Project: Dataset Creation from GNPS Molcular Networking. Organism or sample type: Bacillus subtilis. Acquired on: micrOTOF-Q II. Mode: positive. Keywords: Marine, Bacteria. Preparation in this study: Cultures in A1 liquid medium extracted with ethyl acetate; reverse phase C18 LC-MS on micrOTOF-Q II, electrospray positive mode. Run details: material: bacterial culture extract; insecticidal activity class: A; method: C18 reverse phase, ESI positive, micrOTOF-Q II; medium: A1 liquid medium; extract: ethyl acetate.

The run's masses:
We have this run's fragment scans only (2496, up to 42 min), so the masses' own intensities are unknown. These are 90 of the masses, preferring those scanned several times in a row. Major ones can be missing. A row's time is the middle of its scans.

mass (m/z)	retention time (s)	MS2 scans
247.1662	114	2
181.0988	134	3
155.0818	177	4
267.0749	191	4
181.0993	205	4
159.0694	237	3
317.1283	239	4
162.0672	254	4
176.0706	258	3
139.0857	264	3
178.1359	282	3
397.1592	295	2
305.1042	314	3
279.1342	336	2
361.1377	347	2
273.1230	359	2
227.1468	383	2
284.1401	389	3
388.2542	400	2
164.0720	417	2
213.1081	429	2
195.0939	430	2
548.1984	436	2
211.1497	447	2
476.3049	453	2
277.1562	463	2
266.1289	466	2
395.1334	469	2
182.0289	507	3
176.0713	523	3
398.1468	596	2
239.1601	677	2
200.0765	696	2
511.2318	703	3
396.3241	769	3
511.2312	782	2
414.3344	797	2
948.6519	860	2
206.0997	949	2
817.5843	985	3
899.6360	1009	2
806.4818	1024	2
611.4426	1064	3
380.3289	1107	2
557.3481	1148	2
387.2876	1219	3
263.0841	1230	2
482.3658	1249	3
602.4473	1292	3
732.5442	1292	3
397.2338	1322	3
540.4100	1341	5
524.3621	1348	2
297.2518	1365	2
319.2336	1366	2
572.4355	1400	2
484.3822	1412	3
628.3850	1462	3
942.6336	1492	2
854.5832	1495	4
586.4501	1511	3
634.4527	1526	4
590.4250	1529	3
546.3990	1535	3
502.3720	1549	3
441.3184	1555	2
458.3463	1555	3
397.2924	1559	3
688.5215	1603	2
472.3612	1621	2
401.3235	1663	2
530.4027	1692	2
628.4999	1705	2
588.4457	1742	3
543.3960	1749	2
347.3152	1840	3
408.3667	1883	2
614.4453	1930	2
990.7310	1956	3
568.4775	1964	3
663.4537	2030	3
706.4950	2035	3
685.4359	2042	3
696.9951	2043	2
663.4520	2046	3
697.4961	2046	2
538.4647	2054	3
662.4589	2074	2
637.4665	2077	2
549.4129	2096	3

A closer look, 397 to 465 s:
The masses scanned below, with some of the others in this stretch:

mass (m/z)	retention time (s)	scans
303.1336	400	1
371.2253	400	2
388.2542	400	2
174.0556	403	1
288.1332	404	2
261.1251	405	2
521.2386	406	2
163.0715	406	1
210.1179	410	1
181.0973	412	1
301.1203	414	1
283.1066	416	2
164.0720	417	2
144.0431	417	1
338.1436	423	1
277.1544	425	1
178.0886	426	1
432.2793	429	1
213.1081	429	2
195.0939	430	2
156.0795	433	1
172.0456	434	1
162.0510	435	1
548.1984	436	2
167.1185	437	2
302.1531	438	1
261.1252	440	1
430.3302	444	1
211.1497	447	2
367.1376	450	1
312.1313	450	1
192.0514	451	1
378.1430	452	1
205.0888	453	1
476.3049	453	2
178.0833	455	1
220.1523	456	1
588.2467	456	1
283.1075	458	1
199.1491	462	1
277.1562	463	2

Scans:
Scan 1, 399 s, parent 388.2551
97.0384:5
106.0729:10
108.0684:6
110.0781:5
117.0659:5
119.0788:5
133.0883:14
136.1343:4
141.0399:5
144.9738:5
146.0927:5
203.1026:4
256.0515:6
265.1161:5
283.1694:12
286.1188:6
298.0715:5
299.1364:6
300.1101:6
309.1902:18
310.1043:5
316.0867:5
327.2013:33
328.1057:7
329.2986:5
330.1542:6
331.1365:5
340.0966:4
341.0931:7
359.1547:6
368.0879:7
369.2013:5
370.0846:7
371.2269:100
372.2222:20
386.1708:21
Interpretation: [M+NH4]+ of C16H34O9, probably Octaethylene glycol, OCCOCCOCCOCCOCCOCCOCCOCCO. Likely class: Organooxygen compounds. A better scan would help confirm this.
Annotated peaks: 141.0399: C3H9O6+; 309.1902: C14H29O7+; 327.2013: C14H31O8+ (loss of C2H7NO); 371.2269: C16H35O9+ (loss of NH3); 372.2222: C15H34NO9+ (loss of CH4)
Chance of each structure for C16H34O9 [M+NH4]+: Octaethylene glycol, OCCOCCOCCOCCOCCOCCOCCOCCO (0.80); not listed (0.20)

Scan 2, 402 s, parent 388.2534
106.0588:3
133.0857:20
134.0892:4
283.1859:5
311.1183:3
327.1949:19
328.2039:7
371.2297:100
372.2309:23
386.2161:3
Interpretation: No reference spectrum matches. Tentative formulas, best first: C20H35N3NaO3+ 0.09.

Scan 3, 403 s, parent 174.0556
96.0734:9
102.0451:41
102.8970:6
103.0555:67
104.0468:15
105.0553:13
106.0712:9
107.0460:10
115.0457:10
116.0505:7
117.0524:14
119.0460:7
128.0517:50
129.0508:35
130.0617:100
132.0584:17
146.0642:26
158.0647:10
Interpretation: C10H8NO2+; most likely C10H7NO2 as [M+H]+. No structure assigned.

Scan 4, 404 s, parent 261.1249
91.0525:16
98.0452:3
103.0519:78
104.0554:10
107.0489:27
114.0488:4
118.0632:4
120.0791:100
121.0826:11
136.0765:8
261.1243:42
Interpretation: Best ion formula, uncertain: C14H17N2O3+.
Annotated peaks: 91.0525: C7H7+ (loss of C7H10N2O3); 103.0519: C8H7+ (loss of C6H10N2O3); 107.0489: C7H7O+ (loss of C7H10N2O2); 120.0791: C8H10N+ (loss of C6H7NO3); 136.0765: C8H10NO+ (loss of C6H7NO2)

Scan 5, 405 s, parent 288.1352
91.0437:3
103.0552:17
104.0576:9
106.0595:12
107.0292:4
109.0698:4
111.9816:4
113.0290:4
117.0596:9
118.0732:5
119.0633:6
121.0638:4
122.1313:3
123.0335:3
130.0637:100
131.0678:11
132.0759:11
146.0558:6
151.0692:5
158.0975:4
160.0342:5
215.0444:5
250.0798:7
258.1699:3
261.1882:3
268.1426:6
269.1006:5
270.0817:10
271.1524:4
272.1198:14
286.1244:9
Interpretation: Best ion formula, uncertain: C15H18N3O3+. A better scan would help confirm this.
Annotated peaks: 103.0552: C8H7+ (loss of C7H11N3O3); 130.0637: C9H8N+ (loss of C6H10N2O3); 132.0759: C4H10N3O2+ (loss of C11H8O); 146.0558: C4H8N3O3+ (loss of C11H10); 158.0975: C11H12N+ (loss of C4H6N2O3); 215.0444: C11H7N2O3+ (loss of C4H11N)

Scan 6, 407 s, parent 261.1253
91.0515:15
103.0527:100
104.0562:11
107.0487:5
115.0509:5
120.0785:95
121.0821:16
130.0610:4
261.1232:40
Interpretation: Best ion formula, uncertain: C14H17N2O3+.
Annotated peaks: 91.0515: C2H7N2O2+ (loss of C12H10O); 103.0527: C8H7+ (loss of C6H10N2O3); 107.0487: C7H7O+ (loss of C7H10N2O2); 115.0509: C4H7N2O2+ (loss of C10H10O); 120.0785: C8H10N+ (loss of C6H7NO3); 261.1232: C14H17N2O3+ (precursor)

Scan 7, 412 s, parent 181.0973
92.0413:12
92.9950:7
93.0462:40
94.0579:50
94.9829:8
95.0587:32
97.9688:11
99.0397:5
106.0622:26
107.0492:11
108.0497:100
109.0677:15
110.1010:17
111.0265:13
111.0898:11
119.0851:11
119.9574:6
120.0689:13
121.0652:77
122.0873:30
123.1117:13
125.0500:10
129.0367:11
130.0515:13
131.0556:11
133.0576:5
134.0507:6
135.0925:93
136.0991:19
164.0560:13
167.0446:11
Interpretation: Best ion formula, uncertain: C9H13N2O2+. Much of the strong signal is not assigned to this ion.

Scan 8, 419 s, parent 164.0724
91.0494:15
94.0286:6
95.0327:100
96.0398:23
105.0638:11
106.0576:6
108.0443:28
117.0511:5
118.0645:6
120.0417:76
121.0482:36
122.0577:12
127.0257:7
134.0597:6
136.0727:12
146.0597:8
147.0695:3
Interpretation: C9H10NO2+; most likely C9H9NO2 as [M+H]+. No structure assigned. Much of the strong signal is not assigned to this ion.

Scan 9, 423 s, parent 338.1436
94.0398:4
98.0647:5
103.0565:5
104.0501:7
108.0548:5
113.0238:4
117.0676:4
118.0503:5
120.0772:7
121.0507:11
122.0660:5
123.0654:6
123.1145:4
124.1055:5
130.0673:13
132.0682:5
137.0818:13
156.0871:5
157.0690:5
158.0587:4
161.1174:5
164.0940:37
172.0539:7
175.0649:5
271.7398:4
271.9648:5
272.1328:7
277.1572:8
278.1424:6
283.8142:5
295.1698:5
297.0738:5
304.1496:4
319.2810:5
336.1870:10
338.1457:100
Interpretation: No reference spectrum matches. Formula: undetermined. Small ions: 113.0238 C5H5O3+.

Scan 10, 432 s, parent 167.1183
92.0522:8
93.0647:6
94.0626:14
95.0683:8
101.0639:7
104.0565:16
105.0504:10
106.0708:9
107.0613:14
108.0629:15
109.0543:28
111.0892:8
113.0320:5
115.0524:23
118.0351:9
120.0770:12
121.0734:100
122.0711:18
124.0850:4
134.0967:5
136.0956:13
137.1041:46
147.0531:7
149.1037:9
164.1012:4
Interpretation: C9H15N2O+; most likely C9H14N2O as [M+H]+. No structure assigned. Much of the strong signal is not assigned to this ion.

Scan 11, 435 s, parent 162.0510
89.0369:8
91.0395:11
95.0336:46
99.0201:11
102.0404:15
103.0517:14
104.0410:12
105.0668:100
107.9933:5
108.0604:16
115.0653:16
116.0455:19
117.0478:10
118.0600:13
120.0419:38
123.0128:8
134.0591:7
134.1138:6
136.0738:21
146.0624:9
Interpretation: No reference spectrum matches. Formula: undetermined. Losses from the precursor: CO2 to 118.0600, CH2O2 to 116.0455.

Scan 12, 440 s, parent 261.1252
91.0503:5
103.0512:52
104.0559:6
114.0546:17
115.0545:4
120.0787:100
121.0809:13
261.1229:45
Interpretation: Best ion formula, uncertain: C14H17N2O3+.
Annotated peaks: 91.0503: C2H7N2O2+ (loss of C12H10O); 103.0512: C3H7N2O2+ (loss of C11H10O); 114.0546: C5H8NO2+ (loss of C9H9NO); 115.0545: C9H7+ (loss of C5H10N2O3); 120.0787: C8H10N+ (loss of C6H7NO3); 261.1229: C14H17N2O3+ (precursor)

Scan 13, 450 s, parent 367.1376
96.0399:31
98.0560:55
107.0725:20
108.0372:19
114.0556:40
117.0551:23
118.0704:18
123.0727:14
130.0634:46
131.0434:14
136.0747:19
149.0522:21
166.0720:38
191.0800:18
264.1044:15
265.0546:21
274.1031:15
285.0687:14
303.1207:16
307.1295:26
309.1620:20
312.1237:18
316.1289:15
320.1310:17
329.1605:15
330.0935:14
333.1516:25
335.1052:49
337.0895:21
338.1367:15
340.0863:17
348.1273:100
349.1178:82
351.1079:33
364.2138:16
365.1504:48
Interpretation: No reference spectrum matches. Formula: undetermined. Losses from the precursor: CH2O2 + H2O to 303.1207. Small ions: 114.0556 C5H8NO2+.

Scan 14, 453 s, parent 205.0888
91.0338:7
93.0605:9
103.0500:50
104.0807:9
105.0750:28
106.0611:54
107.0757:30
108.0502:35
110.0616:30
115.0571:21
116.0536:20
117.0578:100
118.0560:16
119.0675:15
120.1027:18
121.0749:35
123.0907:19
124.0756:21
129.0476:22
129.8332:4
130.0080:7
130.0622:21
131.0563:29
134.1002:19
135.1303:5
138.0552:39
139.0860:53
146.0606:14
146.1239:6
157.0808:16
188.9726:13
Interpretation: Possibly a dimer of the ion at 103.0500. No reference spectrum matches. Formula: undetermined. Small ions: 104.0807 C3H10N3O+.

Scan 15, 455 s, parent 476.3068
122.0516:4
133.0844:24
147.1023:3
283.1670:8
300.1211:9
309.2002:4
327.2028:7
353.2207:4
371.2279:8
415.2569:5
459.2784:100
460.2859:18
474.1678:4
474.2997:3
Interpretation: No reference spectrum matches. Formula: undetermined. Losses from the precursor: NH3 to 459.2784.

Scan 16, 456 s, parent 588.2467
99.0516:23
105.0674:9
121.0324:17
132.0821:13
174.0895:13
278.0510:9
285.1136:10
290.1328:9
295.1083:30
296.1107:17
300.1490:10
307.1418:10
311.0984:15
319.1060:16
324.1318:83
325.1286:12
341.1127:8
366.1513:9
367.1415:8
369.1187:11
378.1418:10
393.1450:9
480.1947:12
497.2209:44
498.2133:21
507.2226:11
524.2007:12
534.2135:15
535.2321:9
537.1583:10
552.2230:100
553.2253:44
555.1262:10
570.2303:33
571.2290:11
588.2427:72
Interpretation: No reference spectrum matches. Formula: undetermined. Losses from the precursor: H2O to 570.2303, 2 H2O to 552.2230, 3 H2O to 534.2135.

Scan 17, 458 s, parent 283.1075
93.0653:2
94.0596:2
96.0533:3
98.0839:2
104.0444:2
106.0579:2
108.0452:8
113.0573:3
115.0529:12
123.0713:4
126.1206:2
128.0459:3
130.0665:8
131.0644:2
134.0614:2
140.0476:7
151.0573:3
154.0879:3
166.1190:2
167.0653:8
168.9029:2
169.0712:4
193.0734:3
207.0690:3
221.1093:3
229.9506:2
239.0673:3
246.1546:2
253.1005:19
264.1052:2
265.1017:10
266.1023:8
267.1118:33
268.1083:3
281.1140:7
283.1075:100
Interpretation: Best ion formula, uncertain: C16H15N2O3+. A better scan would help confirm this.

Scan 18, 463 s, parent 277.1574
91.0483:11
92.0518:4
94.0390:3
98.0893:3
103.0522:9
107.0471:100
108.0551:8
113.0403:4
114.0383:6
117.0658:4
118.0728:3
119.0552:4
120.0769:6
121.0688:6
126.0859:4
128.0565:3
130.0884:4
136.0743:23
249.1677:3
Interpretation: Tentatively Cyclo(Tyr-Leu), CC(C)CC1NC(=O)C(Cc2ccc(O)cc2)NC1=O or a related isomer (C15H20N2O3, [M+H]+). Likely class: Carboxylic acids and derivatives. A better scan would help confirm this.
Annotated peaks: 91.0483: C2H7N2O2+ (loss of C13H14O); 103.0522: C8H7+ (loss of C7H14N2O3); 107.0471: C7H7O+ (loss of C8H14N2O2); 117.0658: C4H9N2O2+ (loss of C11H12O); 136.0743: C8H10NO+ (loss of C7H11NO2)

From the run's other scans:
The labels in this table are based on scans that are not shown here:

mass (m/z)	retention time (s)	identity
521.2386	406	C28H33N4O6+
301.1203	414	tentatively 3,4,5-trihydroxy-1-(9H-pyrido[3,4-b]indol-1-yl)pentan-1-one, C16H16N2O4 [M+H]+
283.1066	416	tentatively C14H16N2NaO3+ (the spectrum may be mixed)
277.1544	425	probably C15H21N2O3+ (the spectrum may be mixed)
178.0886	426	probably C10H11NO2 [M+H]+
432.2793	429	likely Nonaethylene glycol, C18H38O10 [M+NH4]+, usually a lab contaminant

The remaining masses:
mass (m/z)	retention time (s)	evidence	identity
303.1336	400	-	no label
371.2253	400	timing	probably [M+H]+ of the molecule that gives 388.2542 (likely Octaethylene glycol), usually a lab contaminant
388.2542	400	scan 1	likely Octaethylene glycol, C16H34O9 [M+NH4]+, usually a lab contaminant
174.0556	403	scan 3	probably C10H7NO2 [M+H]+
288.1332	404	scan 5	tentatively C15H18N3O3+
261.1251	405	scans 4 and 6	tentatively C14H17N2O3+
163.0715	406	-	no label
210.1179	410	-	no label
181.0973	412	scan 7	tentatively C9H13N2O2+ (the spectrum may be mixed)
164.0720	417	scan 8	probably C9H9NO2 [M+H]+ (the spectrum may be mixed)
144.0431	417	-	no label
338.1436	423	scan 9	no label
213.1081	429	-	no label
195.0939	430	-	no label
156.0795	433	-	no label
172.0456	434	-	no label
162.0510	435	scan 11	no label
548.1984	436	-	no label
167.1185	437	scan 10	probably C9H14N2O [M+H]+ (the spectrum may be mixed)
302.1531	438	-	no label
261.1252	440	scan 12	tentatively C14H17N2O3+
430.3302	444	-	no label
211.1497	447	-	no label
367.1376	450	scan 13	no label
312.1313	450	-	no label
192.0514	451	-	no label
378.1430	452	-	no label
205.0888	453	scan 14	no label
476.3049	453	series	likely a PEG-type polymer or detergent, in a series 44.026 Da apart in neutral mass
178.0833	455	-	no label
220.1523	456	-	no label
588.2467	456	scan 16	no label
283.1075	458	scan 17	tentatively C16H15N2O3+
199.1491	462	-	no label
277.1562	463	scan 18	tentatively Cyclo(Tyr-Leu) or an isomer, C15H20N2O3 [M+H]+

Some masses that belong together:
- At 400 s, 2 masses probably come from one molecule, likely Octaethylene glycol (C16H34O9), usually a lab contaminant: 388.2542 [M+NH4]+ and 371.2253 [M+H]+.